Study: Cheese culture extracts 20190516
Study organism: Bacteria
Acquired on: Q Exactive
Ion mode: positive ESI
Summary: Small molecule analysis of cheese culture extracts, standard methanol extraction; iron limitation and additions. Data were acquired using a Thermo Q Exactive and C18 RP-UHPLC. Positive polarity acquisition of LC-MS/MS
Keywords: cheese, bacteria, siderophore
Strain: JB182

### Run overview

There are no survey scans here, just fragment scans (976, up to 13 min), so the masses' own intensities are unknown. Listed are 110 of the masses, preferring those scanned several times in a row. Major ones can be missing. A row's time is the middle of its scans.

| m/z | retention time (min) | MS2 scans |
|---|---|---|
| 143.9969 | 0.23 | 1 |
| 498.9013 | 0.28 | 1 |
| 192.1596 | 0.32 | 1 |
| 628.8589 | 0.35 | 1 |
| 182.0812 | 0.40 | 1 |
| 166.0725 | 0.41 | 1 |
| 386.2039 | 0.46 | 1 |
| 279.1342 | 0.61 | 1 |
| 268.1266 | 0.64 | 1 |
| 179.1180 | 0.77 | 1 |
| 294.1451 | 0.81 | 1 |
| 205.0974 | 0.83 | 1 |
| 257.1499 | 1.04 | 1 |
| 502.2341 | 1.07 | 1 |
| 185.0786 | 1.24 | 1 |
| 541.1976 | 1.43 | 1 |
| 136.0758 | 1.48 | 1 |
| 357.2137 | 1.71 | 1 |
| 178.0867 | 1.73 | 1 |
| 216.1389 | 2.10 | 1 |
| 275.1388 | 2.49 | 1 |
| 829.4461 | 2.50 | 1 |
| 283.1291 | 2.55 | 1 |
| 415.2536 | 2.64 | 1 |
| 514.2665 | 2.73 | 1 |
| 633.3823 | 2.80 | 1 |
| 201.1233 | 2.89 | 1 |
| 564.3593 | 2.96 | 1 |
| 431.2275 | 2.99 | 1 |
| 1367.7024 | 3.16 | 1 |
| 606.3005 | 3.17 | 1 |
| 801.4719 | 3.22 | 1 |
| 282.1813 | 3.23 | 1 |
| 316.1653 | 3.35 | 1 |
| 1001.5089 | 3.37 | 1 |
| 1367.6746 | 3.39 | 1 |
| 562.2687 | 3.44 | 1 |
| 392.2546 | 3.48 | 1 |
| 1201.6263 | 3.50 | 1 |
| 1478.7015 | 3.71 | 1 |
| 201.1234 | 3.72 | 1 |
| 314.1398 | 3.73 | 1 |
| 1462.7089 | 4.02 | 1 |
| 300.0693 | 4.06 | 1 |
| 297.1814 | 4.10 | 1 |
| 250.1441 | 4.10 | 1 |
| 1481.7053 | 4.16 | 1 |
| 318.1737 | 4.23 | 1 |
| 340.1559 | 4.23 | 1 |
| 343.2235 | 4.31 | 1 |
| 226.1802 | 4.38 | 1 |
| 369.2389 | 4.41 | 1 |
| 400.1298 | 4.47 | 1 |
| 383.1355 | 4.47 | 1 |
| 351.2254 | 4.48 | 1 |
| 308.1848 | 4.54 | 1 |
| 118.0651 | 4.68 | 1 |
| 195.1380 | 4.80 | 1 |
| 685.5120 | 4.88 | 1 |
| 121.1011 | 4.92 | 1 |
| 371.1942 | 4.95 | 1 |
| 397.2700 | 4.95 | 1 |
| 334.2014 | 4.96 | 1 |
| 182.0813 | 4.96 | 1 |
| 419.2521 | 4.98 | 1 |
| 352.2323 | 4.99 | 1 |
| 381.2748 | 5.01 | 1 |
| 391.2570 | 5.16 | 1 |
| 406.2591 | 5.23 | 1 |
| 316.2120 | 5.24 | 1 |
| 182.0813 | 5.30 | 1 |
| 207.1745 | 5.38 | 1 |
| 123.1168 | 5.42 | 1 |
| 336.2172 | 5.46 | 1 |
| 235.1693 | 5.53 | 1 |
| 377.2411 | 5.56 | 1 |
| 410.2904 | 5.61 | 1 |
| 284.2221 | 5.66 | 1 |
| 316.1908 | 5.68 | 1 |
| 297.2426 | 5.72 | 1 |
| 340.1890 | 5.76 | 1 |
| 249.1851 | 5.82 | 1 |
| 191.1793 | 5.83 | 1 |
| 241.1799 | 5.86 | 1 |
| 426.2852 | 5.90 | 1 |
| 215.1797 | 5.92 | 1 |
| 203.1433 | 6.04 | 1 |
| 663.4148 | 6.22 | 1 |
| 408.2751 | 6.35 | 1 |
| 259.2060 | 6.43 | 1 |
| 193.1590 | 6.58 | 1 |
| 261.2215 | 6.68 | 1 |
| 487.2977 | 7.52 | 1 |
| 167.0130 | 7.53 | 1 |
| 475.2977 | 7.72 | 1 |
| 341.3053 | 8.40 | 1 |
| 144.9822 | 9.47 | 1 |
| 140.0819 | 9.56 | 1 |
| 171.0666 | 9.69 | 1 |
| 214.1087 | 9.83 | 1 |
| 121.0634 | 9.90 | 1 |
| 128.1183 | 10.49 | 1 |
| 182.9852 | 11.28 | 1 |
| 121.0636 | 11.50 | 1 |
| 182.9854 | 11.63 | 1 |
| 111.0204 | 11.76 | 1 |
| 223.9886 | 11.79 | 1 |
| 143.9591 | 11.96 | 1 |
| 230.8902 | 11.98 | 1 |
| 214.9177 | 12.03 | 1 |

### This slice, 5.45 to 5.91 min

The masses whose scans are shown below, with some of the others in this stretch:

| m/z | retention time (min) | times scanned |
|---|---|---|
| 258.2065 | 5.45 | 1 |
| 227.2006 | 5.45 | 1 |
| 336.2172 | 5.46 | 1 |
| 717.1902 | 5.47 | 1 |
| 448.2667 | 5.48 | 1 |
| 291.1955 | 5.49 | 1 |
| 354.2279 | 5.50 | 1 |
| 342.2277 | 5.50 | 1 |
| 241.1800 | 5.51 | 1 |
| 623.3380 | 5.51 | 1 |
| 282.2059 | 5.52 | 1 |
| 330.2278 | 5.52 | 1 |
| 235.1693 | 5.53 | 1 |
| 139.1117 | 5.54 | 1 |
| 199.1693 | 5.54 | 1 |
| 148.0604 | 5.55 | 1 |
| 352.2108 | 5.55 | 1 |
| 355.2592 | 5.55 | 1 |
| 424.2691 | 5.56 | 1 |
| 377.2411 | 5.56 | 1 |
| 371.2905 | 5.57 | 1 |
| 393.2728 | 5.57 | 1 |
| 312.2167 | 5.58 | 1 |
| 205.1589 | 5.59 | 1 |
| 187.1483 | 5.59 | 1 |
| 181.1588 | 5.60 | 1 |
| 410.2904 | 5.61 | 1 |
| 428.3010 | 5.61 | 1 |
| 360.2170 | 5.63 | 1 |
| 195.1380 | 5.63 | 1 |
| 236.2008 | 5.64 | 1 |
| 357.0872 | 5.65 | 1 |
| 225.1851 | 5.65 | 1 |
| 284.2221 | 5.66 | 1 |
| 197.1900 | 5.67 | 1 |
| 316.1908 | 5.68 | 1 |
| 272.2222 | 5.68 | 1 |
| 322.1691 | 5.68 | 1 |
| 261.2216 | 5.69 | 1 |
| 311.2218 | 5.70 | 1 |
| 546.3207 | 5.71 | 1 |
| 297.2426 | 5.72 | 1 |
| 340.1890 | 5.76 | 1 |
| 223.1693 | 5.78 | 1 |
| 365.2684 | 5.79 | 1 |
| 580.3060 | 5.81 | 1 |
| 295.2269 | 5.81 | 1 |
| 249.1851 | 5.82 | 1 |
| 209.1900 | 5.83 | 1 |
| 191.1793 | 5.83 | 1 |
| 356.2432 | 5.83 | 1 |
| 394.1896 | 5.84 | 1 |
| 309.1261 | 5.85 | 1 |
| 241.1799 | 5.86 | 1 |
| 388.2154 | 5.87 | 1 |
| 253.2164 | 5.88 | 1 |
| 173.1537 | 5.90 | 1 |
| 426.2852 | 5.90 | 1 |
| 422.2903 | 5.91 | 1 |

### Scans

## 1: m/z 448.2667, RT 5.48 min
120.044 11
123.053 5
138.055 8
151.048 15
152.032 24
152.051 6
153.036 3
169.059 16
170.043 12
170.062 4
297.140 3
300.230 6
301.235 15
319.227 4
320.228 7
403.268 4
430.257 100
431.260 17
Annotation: Mass differences fit H2O to 430.257. Fragments with one fitting formula: 138.055 C7H8NO2+. Ranked ion formulas (unconfirmed): C23H39NNaO6+ 0.21. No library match.

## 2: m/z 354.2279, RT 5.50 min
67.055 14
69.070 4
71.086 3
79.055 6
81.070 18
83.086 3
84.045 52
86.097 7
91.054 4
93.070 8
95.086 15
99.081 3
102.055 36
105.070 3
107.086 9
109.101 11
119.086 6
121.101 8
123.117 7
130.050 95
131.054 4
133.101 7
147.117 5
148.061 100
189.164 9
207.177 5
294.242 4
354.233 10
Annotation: Level 3: related to the [M+H-H2O]+ ion of 3-hydroxylauroyl glutamic acid, CCCCCCCCCC(O)CC(=O)NC(CCC(=O)O)C(=O)O, with +C2H2 (+26.0157 Da). That gives C19H32NO5+. Probably C2H2 more (two carbons and a double bond); the site is not known. The formula is firmer than the structure.
Annotated peaks:
- m/z 67.055 C5H7+
- m/z 69.070 C5H9+
- m/z 71.086 C5H11+
- m/z 79.055 C6H7+
- m/z 81.070 C6H9+
- m/z 83.086 C6H11+
- m/z 84.045 C4H6NO+
- m/z 93.070 C7H9+
- m/z 95.086 C7H11+
- m/z 102.055 C4H8NO2+
- m/z 105.070 C8H9+
- m/z 107.086 C8H11+
- m/z 109.101 C8H13+
- m/z 119.086 C9H11+
- m/z 121.101 C9H13+
- m/z 123.117 C9H15+
- m/z 130.050 C5H8NO3+
- m/z 133.101 C10H13+
- m/z 147.117 C11H15+
- m/z 148.061 C5H10NO4+
- m/z 189.164 C14H21+ (C5H11NO5 lost)

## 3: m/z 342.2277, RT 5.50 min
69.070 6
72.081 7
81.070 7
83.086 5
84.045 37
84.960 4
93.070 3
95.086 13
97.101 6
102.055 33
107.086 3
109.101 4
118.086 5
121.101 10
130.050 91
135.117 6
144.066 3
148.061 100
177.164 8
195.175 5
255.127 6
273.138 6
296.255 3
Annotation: Composition C18H32NO5+; not identified further. Estimated probability 1.00. Class: Carboxylic acids and derivatives.
Annotated peaks:
- m/z 69.070 C5H9+
- m/z 72.081 C4H10N+
- m/z 81.070 C6H9+
- m/z 83.086 C6H11+
- m/z 84.045 C4H6NO+
- m/z 95.086 C7H11+
- m/z 97.101 C7H13+
- m/z 102.055 C4H8NO2+
- m/z 109.101 C8H13+
- m/z 118.086 C5H12NO2+
- m/z 121.101 C9H13+
- m/z 130.050 C5H8NO3+
- m/z 135.117 C10H15+
- m/z 148.061 C5H10NO4+ (C13H22O lost)
- m/z 177.164 C13H21+ (C5H11NO5 lost)
- m/z 195.175 C13H23O+ (C5H9NO4 lost)

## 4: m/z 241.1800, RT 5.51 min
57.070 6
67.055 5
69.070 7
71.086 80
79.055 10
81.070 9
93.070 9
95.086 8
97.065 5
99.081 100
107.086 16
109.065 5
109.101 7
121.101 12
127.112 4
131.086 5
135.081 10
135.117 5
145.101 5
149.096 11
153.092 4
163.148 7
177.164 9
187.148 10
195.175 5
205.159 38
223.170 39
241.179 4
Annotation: Tentatively the lipid FA 14:2;O (C14H24O3, [M+H]+). Estimated probability 0.58.
Annotated peaks:
- m/z 57.070 C4H9+ (C10H16O3 lost)
- m/z 67.055 C5H7+ (C9H18O3 lost)
- m/z 69.070 C5H9+ (C9H16O3 lost)
- m/z 71.086 C5H11+ (C9H14O3 lost)
- m/z 79.055 C6H7+ (C8H18O3 lost)
- m/z 81.070 C6H9+ (C8H16O3 lost)
- m/z 93.070 C7H9+ (C7H16O3 lost)
- m/z 95.086 C7H11+ (C7H14O3 lost)
- m/z 97.065 C6H9O+ (C8H16O2 lost)
- m/z 99.081 C6H11O+ (C8H14O2 lost)
- m/z 107.086 C8H11+ (C6H14O3 lost)
- m/z 109.065 C7H9O+ (C7H16O2 lost)
- m/z 109.101 C8H13+ (C6H12O3 lost)
- m/z 121.101 C9H13+ (C5H12O3 lost)
- m/z 131.086 C10H11+
- m/z 135.117 C10H15+ (C4H10O3 lost)
- m/z 145.101 C11H13+
- m/z 153.092 C9H13O2+ (C5H12O lost)
- m/z 163.148 C12H19+ (C2H6O3 lost)
- m/z 177.164 C13H21+ (CH2O2 + H2O lost)
- m/z 187.148 C14H19+ (3 H2O lost)
- m/z 195.175 C13H23O+ (CH2O2 lost)
- m/z 205.159 C14H21O+ (2 H2O lost)
- m/z 223.170 C14H23O2+ (H2O lost)
- m/z 241.179 C14H25O3+ precursor

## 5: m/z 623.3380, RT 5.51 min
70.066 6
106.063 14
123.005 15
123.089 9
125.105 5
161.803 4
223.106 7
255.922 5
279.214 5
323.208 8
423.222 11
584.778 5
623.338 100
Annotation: Ion C27H48N6NaO9+, likely [M+Na]+ of C27H48N6O9; structure open. Estimated probability 0.97. Class: Macrolactams.
Annotated peaks:
- m/z 70.066 C4H8N+
- m/z 106.063 C5H9NNa+
- m/z 123.005 C4H4NaO3+
- m/z 123.089 C5H12N2Na+
- m/z 125.105 C5H14N2Na+
- m/z 223.106 C9H16N2NaO3+
- m/z 279.214 C10H27N6O3+
- m/z 623.338 C27H48N6NaO9+ precursor

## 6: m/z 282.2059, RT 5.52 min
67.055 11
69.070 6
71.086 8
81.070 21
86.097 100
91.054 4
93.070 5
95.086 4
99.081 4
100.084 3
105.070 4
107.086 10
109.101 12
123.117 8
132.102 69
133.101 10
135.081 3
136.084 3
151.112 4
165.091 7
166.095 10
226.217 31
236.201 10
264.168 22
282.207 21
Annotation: Ion C16H28NO3+, likely [M+H]+ of C16H27NO3; structure open. Estimated probability 0.91. Class: Carboxylic acids and derivatives.
Annotated peaks:
- m/z 67.055 C5H7+
- m/z 69.070 C5H9+
- m/z 71.086 C5H11+
- m/z 81.070 C6H9+
- m/z 86.097 C5H12N+ (C11H16O3 lost)
- m/z 91.054 C7H7+ (C9H21NO3 lost)
- m/z 93.070 C7H9+ (C9H19NO3 lost)
- m/z 95.086 C7H11+ (C9H17NO3 lost)
- m/z 99.081 C6H11O+ (C10H17NO2 lost)
- m/z 107.086 C8H11+ (C8H17NO3 lost)
- m/z 109.101 C8H13+ (C8H15NO3 lost)
- m/z 123.117 C9H15+ (C7H13NO3 lost)
- m/z 132.102 C6H14NO2+ (C10H14O lost)
- m/z 133.101 C10H13+ (C6H15NO3 lost)
- m/z 151.112 C10H15O+ (C6H13NO2 lost)
- m/z 165.091 C10H13O2+ (C6H15NO lost)
- m/z 226.217 C14H28NO+ (C2O2 lost)
- m/z 236.201 C15H26NO+ (CH2O2 lost)
- m/z 282.207 C16H28NO3+ precursor

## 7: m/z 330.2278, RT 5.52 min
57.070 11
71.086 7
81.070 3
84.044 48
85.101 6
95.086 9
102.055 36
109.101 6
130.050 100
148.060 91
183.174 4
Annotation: [M+H]+ of glutamate dodecanoic acid (C17H31NO5); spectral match. CCCCCCCCCCCC(=O)NC(CCC(=O)O)C(=O)O The spectrum does not place double bonds or branches.
Annotated peaks:
- m/z 57.070 C4H9+
- m/z 71.086 C5H11+
- m/z 81.070 C6H9+
- m/z 84.044 C4H6NO+
- m/z 85.101 C6H13+
- m/z 95.086 C7H11+
- m/z 102.055 C4H8NO2+
- m/z 109.101 C8H13+
- m/z 130.050 C5H8NO3+
- m/z 148.060 C5H10NO4+ (C12H22O lost)
- m/z 183.174 C12H23O+ (C5H9NO4 lost)

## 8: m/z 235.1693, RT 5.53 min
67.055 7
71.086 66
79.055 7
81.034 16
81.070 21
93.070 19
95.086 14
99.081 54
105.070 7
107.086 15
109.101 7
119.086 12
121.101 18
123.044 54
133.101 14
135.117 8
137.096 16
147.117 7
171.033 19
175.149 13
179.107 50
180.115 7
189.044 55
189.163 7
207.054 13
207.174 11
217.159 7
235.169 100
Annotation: Composition C15H23O2+; not identified further. Estimated probability 1.00.
Annotated peaks:
- m/z 67.055 C5H7+ (C10H16O2 lost)
- m/z 71.086 C5H11+ (C10H12O2 lost)
- m/z 79.055 C6H7+ (C9H16O2 lost)
- m/z 81.034 C5H5O+ (C10H18O lost)
- m/z 81.070 C6H9+ (C9H14O2 lost)
- m/z 93.070 C7H9+ (C8H14O2 lost)
- m/z 95.086 C7H11+ (C8H12O2 lost)
- m/z 99.081 C6H11O+ (C9H12O lost)
- m/z 105.070 C8H9+ (C7H14O2 lost)
- m/z 107.086 C8H11+ (C7H12O2 lost)
- m/z 109.101 C8H13+ (C7H10O2 lost)
- m/z 119.086 C9H11+ (C6H12O2 lost)
- m/z 121.101 C9H13+ (C6H10O2 lost)
- m/z 123.044 C7H7O2+ (C8H16 lost)
- m/z 133.101 C10H13+ (C5H10O2 lost)
- m/z 135.117 C10H15+ (C5H8O2 lost)
- m/z 137.096 C9H13O+ (C6H10O lost)
- m/z 147.117 C11H15+ (C4H8O2 lost)
- m/z 175.149 C13H19+ (C2H4O2 lost)
- m/z 179.107 C11H15O2+ (C4H8 lost)
- m/z 180.115 C11H16O2+•
- m/z 189.163 C14H21+ (CH2O2 lost)
- m/z 207.174 C14H23O+ (CO lost)
- m/z 217.159 C15H21O+ (H2O lost)
- m/z 235.169 C15H23O2+ precursor

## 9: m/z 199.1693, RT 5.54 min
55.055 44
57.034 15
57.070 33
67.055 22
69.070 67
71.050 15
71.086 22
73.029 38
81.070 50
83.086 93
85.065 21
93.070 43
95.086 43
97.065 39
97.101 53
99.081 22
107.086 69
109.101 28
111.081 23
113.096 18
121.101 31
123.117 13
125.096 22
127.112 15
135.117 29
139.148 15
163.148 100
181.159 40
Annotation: Composition C12H23O2+; not identified further. Estimated probability 1.00.
Structure candidates, most likely first:
- 0.09 5-Dodecanolide, CCCCCCCC1CCCC(=O)O1 as [M+H]+
- 0.06 3-hydroxylauric acid, CCCCCCCCCC(O)CC(=O)O as [M+H-H2O]+
- 0.04 12-Hydroxy lauric acid, O=C(O)CCCCCCCCCCCO as [M+H-H2O]+
- 0.81 something else
Annotated peaks:
- m/z 55.055 C4H7+ (C8H16O2 lost)
- m/z 57.034 C3H5O+ (C9H18O lost)
- m/z 57.070 C4H9+ (C8H14O2 lost)
- m/z 67.055 C5H7+ (C7H16O2 lost)
- m/z 69.070 C5H9+ (C7H14O2 lost)
- m/z 71.050 C4H7O+ (C8H16O lost)
- m/z 71.086 C5H11+ (C7H12O2 lost)
- m/z 73.029 C3H5O2+ (C9H18 lost)
- m/z 81.070 C6H9+ (C6H14O2 lost)
- m/z 83.086 C6H11+ (C6H12O2 lost)
- m/z 85.065 C5H9O+ (C7H14O lost)
- m/z 93.070 C7H9+
- m/z 95.086 C7H11+ (C5H12O2 lost)
- m/z 97.065 C6H9O+ (C6H14O lost)
- m/z 97.101 C7H13+ (C5H10O2 lost)
- m/z 99.081 C6H11O+ (C6H12O lost)
- m/z 107.086 C8H11+
- m/z 109.101 C8H13+ (C4H10O2 lost)
- m/z 111.081 C7H11O+ (C5H12O lost)
- m/z 113.096 C7H13O+ (C5H10O lost)
- m/z 121.101 C9H13+
- m/z 123.117 C9H15+ (C3H8O2 lost)
- m/z 125.096 C8H13O+ (C4H10O lost)
- m/z 127.112 C8H15O+ (C4H8O lost)
- m/z 135.117 C10H15+
- m/z 139.148 C10H19+ (C2H4O2 lost)
- m/z 163.148 C12H19+ (2 H2O lost)
- m/z 181.159 C12H21O+ (H2O lost)

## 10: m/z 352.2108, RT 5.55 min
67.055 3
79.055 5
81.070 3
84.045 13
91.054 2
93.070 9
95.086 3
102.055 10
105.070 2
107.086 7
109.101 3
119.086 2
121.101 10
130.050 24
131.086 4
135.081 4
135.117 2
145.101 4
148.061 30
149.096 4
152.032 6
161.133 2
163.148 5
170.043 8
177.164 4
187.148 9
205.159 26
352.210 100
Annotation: Appears at about the same time as scan 7, and together they fit one molecule, C17H31NO5, as [M+H]+ there and [M+Na]+ here. From this scan alone: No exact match. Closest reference: FA 16:3 amide of glutamic acid ([M+H]+ 380.2431), shifted by -28.0313 (-C2H4). Formula C19H29NO5, [M+H]+. Most simply C2H4 fewer (chain two carbons shorter), position undetermined.
Annotated peaks:
- m/z 67.055 C5H7+
- m/z 79.055 C6H7+
- m/z 81.070 C6H9+
- m/z 84.045 C4H6NO+
- m/z 91.054 C7H7+
- m/z 93.070 C7H9+
- m/z 95.086 C7H11+
- m/z 102.055 C4H8NO2+
- m/z 105.070 C8H9+
- m/z 107.086 C8H11+
- m/z 109.101 C8H13+
- m/z 119.086 C9H11+
- m/z 121.101 C9H13+
- m/z 130.050 C5H8NO3+
- m/z 131.086 C10H11+
- m/z 135.081 C9H11O+
- m/z 135.117 C10H15+
- m/z 145.101 C11H13+
- m/z 148.061 C5H10NO4+
- m/z 149.096 C10H13O+
- m/z 161.133 C12H17+ (C7H13NO5 lost)
- m/z 163.148 C12H19+ (C7H11NO5 lost)
- m/z 177.164 C13H21+ (C6H9NO5 lost)
- m/z 187.148 C14H19+ (C5H11NO5 lost)
- m/z 205.159 C14H21O+ (C5H9NO4 lost)
- m/z 352.210 C19H30NO5+ precursor

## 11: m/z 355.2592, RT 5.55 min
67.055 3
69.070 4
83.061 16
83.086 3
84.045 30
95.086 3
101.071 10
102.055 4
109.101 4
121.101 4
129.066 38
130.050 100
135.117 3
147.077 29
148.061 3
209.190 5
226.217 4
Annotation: Ion C19H35N2O4+, likely [M+H]+ of C19H34N2O4; structure open. Estimated probability 0.97. Class: Carboxylic acids and derivatives.
Annotated peaks:
- m/z 69.070 C5H9+
- m/z 83.061 C4H7N2+
- m/z 84.045 C4H6NO+
- m/z 101.071 C4H9N2O+
- m/z 109.101 C8H13+
- m/z 121.101 C9H13+
- m/z 129.066 C5H9N2O2+
- m/z 130.050 C5H8NO3+
- m/z 147.077 C5H11N2O3+
- m/z 209.190 C14H25O+ (C5H10N2O3 lost)

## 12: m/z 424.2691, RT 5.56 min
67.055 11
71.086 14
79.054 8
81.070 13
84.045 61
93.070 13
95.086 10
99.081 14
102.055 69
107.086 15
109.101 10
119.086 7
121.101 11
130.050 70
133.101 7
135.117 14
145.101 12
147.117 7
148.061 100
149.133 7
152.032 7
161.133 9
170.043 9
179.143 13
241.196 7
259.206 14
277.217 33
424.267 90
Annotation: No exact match. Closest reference: FA 16:3 amide of glutamic acid ([M+H]+ 380.2431), shifted by +44.0262 (+C2H4O). Ion C23H38NO6+, neutral C23H37NO6. The scaffold is a hypothesis.
Annotated peaks:
- m/z 67.055 C5H7+
- m/z 71.086 C5H11+
- m/z 79.054 C6H7+
- m/z 81.070 C6H9+
- m/z 84.045 C4H6NO+
- m/z 93.070 C7H9+
- m/z 95.086 C7H11+
- m/z 99.081 C6H11O+
- m/z 102.055 C4H8NO2+
- m/z 107.086 C8H11+
- m/z 109.101 C8H13+
- m/z 119.086 C9H11+
- m/z 121.101 C9H13+
- m/z 130.050 C5H8NO3+
- m/z 133.101 C10H13+
- m/z 135.117 C10H15+
- m/z 145.101 C11H13+
- m/z 147.117 C11H15+
- m/z 148.061 C5H10NO4+
- m/z 149.133 C11H17+
- m/z 179.143 C12H19O+
- m/z 259.206 C18H27O+ (C5H11NO5 lost)
- m/z 277.217 C18H29O2+ (C5H9NO4 lost)
- m/z 424.267 C23H38NO6+ precursor

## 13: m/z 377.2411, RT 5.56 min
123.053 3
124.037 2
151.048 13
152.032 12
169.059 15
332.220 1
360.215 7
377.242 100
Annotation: Appears at about the same time as scan 11, and together they fit one molecule, C19H34N2O4, as [M+H]+ there and [M+Na]+ here. Tentatively the lipid FA 14:1 amide of glutamine (C19H34N2O4, [M+Na]+). Estimated probability 0.57.
Annotated peaks:
- m/z 123.053 C4H8N2NaO+
- m/z 124.037 C4H7NNaO2+
- m/z 151.048 C5H8N2NaO2+
- m/z 152.032 C5H7NNaO3+
- m/z 169.059 C5H10N2NaO3+
- m/z 332.220 C18H31NNaO3+ (CH3NO lost)
- m/z 360.215 C19H31NNaO4+ (NH3 lost)
- m/z 377.242 C19H34N2NaO4+ precursor

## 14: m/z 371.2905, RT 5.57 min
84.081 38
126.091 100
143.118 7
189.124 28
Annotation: Ion C20H39N2O4+, likely [M+H]+ of C20H38N2O4; structure open. Estimated probability 0.99. Class: Carboxylic acids and derivatives.
Structure candidates for C20H38N2O4 [M+H]+, most likely first:
- 0.35 2-acetamido-6-(dodecanoylamino)hexanoic acid, CCCCCCCCCCCC(=O)NCCCCC(NC(C)=O)C(=O)O
- 0.15 CCCCCCCCCCCC(=O)NC(CCCCNC(C)=O)C(=O)O (in silico)
- 0.50 something else
Annotated peaks:
- m/z 84.081 C5H10N+
- m/z 126.091 C7H12NO+
- m/z 143.118 C7H15N2O+
- m/z 189.124 C8H17N2O3+ (C12H22O lost)

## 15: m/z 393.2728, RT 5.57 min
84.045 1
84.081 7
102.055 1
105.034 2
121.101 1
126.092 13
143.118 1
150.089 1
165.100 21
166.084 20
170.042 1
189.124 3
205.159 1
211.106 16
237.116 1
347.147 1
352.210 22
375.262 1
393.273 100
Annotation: Appears at about the same time as scan 14, and together they fit one molecule, C20H38N2O4, as [M+H]+ there and [M+Na]+ here. That would make the ion C20H38N2NaO4+.
Structure candidates for C20H38N2O4 [M+Na]+, most likely first:
- 0.21 CCCCCCCCCCCC(=O)NC(CCCCNC(C)=O)C(=O)O (in silico)
- 0.79 something else
Annotated peaks:
- m/z 84.045 C4H6NO+
- m/z 84.081 C5H10N+
- m/z 102.055 C4H8NO2+
- m/z 105.034 C7H5O+
- m/z 121.101 C9H13+
- m/z 126.092 C7H12NO+
- m/z 150.089 C7H13NNaO+
- m/z 165.100 C7H14N2NaO+
- m/z 166.084 C7H13NNaO2+
- m/z 170.042 C5H9NNaO4+
- m/z 189.124 C8H17N2O3+
- m/z 205.159 C14H21O+
- m/z 211.106 C8H16N2NaO3+ (C12H22O lost)
- m/z 375.262 C20H36N2NaO3+ (H2O lost)
- m/z 393.273 C20H38N2NaO4+ precursor

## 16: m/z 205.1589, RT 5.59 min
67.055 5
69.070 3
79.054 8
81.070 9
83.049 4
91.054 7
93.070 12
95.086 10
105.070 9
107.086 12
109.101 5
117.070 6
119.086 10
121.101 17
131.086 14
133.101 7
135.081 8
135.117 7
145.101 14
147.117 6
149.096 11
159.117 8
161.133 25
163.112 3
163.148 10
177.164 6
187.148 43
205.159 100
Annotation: Comes out with scan 4, and the two masses fit one molecule, C14H24O3, as [M+H]+ there and [M+H-2H2O]+ here. The ion is then C14H21O+.
Annotated peaks:
- m/z 67.055 C5H7+ (C9H14O lost)
- m/z 69.070 C5H9+ (C9H12O lost)
- m/z 79.054 C6H7+ (C8H14O lost)
- m/z 81.070 C6H9+ (C8H12O lost)
- m/z 83.049 C5H7O+ (C9H14 lost)
- m/z 91.054 C7H7+ (C7H14O lost)
- m/z 93.070 C7H9+ (C7H12O lost)
- m/z 95.086 C7H11+ (C7H10O lost)
- m/z 105.070 C8H9+ (C6H12O lost)
- m/z 107.086 C8H11+ (C6H10O lost)
- m/z 109.101 C8H13+ (C6H8O lost)
- m/z 117.070 C9H9+ (C5H12O lost)
- m/z 119.086 C9H11+ (C5H10O lost)
- m/z 121.101 C9H13+ (C5H8O lost)
- m/z 131.086 C10H11+ (C4H10O lost)
- m/z 133.101 C10H13+ (C4H8O lost)
- m/z 135.081 C9H11O+ (C5H10 lost)
- m/z 135.117 C10H15+ (C4H6O lost)
- m/z 145.101 C11H13+ (C3H8O lost)
- m/z 147.117 C11H15+ (C3H6O lost)
- m/z 149.096 C10H13O+ (C4H8 lost)
- m/z 159.117 C12H15+ (C2H6O lost)
- m/z 161.133 C12H17+ (C2H4O lost)
- m/z 163.112 C11H15O+ (C3H6 lost)
- m/z 163.148 C12H19+ (C2H2O lost)
- m/z 177.164 C13H21+ (CO lost)
- m/z 187.148 C14H19+ (H2O lost)
- m/z 205.159 C14H21O+ precursor

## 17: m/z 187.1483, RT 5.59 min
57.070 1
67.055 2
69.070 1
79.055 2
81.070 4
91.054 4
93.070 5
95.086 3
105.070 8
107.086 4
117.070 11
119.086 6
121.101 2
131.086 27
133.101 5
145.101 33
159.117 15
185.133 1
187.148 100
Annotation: Composition C14H19+; not identified further. Estimated probability 0.99.
Annotated peaks:
- m/z 67.055 C5H7+ (C9H12 lost)
- m/z 79.055 C6H7+ (C8H12 lost)
- m/z 81.070 C6H9+ (C8H10 lost)
- m/z 91.054 C7H7+ (C7H12 lost)
- m/z 93.070 C7H9+ (C7H10 lost)
- m/z 95.086 C7H11+ (C7H8 lost)
- m/z 105.070 C8H9+ (C6H10 lost)
- m/z 107.086 C8H11+ (C6H8 lost)
- m/z 117.070 C9H9+ (C5H10 lost)
- m/z 119.086 C9H11+ (C5H8 lost)
- m/z 121.101 C9H13+ (C5H6 lost)
- m/z 131.086 C10H11+ (C4H8 lost)
- m/z 133.101 C10H13+ (C4H6 lost)
- m/z 145.101 C11H13+ (C3H6 lost)
- m/z 159.117 C12H15+ (C2H4 lost)
- m/z 187.148 C14H19+ precursor

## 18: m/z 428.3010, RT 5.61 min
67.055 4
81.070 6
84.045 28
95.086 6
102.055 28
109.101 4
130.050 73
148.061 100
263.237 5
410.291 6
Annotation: Ion C23H42NO6+, likely [M+H]+ of C23H41NO6; structure open. Estimated probability 0.95. Class: Carboxylic acids and derivatives.
Annotated peaks:
- m/z 81.070 C6H9+
- m/z 84.045 C4H6NO+
- m/z 95.086 C7H11+
- m/z 102.055 C4H8NO2+
- m/z 130.050 C5H8NO3+
- m/z 148.061 C5H10NO4+
- m/z 263.237 C18H31O+ (C5H11NO5 lost)
- m/z 410.291 C23H40NO5+ (H2O lost)

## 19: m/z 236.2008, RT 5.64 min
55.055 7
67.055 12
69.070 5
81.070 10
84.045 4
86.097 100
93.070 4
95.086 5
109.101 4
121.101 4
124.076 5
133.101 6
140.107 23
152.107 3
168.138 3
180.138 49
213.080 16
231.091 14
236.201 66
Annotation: Best ion formula, uncertain: C15H26NO+. Estimated probability 0.87.
Annotated peaks:
- m/z 55.055 C4H7+ (C11H19NO lost)
- m/z 67.055 C5H7+ (C10H19NO lost)
- m/z 69.070 C5H9+ (C10H17NO lost)
- m/z 81.070 C6H9+ (C9H17NO lost)
- m/z 86.097 C5H12N+ (C10H14O lost)
- m/z 93.070 C7H9+ (C8H17NO lost)
- m/z 95.086 C7H11+ (C8H15NO lost)
- m/z 124.076 C7H10NO+ (C8H16 lost)
- m/z 133.101 C10H13+ (C5H13NO lost)
- m/z 140.107 C8H14NO+ (C7H12 lost)
- m/z 180.138 C11H18NO+ (C4H8 lost)
- m/z 236.201 C15H26NO+ precursor

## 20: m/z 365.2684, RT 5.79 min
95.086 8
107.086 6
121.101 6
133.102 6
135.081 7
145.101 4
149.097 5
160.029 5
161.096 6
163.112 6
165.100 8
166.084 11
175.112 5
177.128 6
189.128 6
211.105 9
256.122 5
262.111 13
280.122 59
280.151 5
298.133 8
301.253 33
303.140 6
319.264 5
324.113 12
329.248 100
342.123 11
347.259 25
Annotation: Ion C22H37O4+, likely [M+H]+ of C22H36O4; structure open. Estimated probability 0.76.
Structure candidates for C22H36O4 [M+H]+, most likely first:
- 0.30 16,16-dimethyl Prostaglandin A1, CCCCC(C)(C)C(O)C=CC1C=CC(=O)C1CCCCCCC(=O)O
- 0.70 something else
Annotated peaks:
- m/z 95.086 C7H11+
- m/z 107.086 C8H11+
- m/z 121.101 C9H13+
- m/z 133.102 C10H13+
- m/z 135.081 C9H11O+
- m/z 145.101 C11H13+
- m/z 149.097 C10H13O+
- m/z 161.096 C11H13O+
- m/z 163.112 C11H15O+
- m/z 175.112 C12H15O+ (C10H22O3 lost)
- m/z 177.128 C12H17O+ (C10H20O3 lost)
- m/z 189.128 C13H17O+ (C9H20O3 lost)
- m/z 301.253 C21H33O+ (CH2O2 + H2O lost)
- m/z 319.264 C21H35O2+ (CH2O2 lost)
- m/z 329.248 C22H33O2+ (2 H2O lost)
- m/z 347.259 C22H35O3+ (H2O lost)

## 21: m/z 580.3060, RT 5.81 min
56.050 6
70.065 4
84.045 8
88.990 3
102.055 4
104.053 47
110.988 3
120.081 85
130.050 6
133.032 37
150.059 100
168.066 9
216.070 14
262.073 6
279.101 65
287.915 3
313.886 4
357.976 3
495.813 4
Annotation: Fragments with one fitting formula: 168.066 C8H10NO3+, 130.050 C5H8NO3+, 120.081 C8H10N+, 84.045 C4H6NO+. Possible markers: 120.081 (phenylalanine immonium). Ranked ion formulas (unconfirmed): C29H46N3O7S+ 0.47. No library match.

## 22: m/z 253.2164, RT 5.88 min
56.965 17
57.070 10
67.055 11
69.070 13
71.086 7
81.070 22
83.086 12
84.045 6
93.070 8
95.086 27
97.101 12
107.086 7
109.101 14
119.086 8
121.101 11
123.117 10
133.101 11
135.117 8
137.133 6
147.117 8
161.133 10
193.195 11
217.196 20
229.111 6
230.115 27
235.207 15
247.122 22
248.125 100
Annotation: Composition C16H29O2+; not identified further.

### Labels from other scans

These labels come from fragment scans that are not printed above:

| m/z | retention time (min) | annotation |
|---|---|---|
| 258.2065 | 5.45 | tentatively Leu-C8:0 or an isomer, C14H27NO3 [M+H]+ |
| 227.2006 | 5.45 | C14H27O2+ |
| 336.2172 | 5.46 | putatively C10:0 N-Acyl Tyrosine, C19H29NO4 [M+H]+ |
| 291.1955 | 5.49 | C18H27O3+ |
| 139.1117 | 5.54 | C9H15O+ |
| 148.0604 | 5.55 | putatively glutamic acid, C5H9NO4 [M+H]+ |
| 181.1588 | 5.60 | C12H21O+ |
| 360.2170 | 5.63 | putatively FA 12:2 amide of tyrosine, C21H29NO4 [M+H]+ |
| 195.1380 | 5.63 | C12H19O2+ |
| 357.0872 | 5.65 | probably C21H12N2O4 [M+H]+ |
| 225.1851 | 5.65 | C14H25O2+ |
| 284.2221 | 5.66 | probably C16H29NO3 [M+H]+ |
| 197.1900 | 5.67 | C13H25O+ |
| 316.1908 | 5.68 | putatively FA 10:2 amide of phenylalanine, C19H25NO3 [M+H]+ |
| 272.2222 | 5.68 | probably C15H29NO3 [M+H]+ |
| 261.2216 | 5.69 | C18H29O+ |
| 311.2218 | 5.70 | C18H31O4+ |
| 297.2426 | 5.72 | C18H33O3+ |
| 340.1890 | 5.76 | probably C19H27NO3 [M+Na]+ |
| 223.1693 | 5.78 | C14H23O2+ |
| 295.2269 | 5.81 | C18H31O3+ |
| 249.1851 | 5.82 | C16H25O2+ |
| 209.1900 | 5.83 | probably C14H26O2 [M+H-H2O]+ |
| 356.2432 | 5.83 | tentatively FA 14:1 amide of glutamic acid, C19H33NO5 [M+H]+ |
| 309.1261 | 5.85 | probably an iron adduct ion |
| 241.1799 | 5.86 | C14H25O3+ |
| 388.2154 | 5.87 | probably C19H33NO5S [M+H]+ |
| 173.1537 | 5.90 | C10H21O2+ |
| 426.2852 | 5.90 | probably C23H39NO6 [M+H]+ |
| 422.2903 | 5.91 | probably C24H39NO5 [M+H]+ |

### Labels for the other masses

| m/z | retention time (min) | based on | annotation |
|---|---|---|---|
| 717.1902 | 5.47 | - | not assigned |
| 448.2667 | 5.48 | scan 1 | not assigned |
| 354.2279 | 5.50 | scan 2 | C19H32NO5+ |
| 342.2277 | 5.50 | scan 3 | C18H32NO5+ |
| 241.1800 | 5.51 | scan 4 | tentatively FA 14:2;O, C14H24O3 [M+H]+ |
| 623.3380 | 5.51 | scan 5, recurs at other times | probably C27H48N6O9 [M+Na]+ (perhaps background, or a peak's tail) |
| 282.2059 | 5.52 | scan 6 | probably C16H27NO3 [M+H]+ |
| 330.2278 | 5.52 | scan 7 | putatively glutamate dodecanoic acid or an isomer, C17H31NO5 [M+H]+ |
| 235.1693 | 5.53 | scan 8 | C15H23O2+ |
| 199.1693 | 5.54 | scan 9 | C12H23O2+ |
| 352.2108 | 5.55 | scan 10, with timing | probably C19H29NO5 [M+H]+, though it may just be [M+Na]+ of the molecule that gives 330.2278 (putatively glutamate dodecanoic acid or an isomer) |
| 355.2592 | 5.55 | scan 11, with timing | probably [M+H]+ of the molecule that gives 377.2411 (tentatively FA 14:1 amide of glutamine) |
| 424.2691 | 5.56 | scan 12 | probably C23H37NO6 [M+H]+ |
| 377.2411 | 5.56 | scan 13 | tentatively FA 14:1 amide of glutamine, C19H34N2O4 [M+Na]+ |
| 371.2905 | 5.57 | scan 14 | probably C20H38N2O4 [M+H]+ |
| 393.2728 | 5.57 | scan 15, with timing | probably [M+Na]+ of the molecule that gives 371.2905 (C20H38N2O4) |
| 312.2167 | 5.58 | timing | probably [M+H-H2O]+ of the molecule that gives 330.2278 (putatively glutamate dodecanoic acid or an isomer) |
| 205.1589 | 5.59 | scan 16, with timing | probably [M+H-2H2O]+ of the molecule that gives 241.1800 (tentatively FA 14:2;O) |
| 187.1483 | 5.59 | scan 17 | C14H19+ |
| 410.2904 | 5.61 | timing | probably [M+H-H2O]+ of the molecule that gives 428.3010 (C23H41NO6) |
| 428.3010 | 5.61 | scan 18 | probably C23H41NO6 [M+H]+ |
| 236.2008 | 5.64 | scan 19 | tentatively C15H26NO+ |
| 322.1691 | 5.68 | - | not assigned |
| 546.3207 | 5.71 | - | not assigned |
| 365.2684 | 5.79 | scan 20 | probably C22H36O4 [M+H]+ |
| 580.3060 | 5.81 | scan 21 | not assigned |
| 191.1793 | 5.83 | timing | probably [M+H-2H2O]+ of the molecule that gives 209.1900 (C14H26O2) |
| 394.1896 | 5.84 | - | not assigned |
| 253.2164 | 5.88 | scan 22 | probably C16H29O2+ |

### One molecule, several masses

- At 5.51 min, 2 masses probably come from one molecule, tentatively FA 14:2;O (C14H24O3): 241.1800 [M+H]+ and 205.1589 [M+H-2H2O]+.
- At 5.52 min, 2 masses probably come from one molecule, putatively glutamate dodecanoic acid or an isomer (C17H31NO5): 330.2278 [M+H]+ and 312.2167 [M+H-H2O]+.
- At 5.56 min, 2 masses probably come from one molecule, tentatively FA 14:1 amide of glutamine (C19H34N2O4): 377.2411 [M+Na]+ and 355.2592 [M+H]+.
- At 5.57 min, 2 masses probably come from one molecule, C20H38N2O4: 371.2905 [M+H]+ and 393.2728 [M+Na]+.
- At 5.61 min, 2 masses probably come from one molecule, C23H41NO6: 428.3010 [M+H]+ and 410.2904 [M+H-H2O]+.
- At 5.83 min, 2 masses probably come from one molecule, C14H26O2: 209.1900 [M+H-H2O]+ and 191.1793 [M+H-2H2O]+.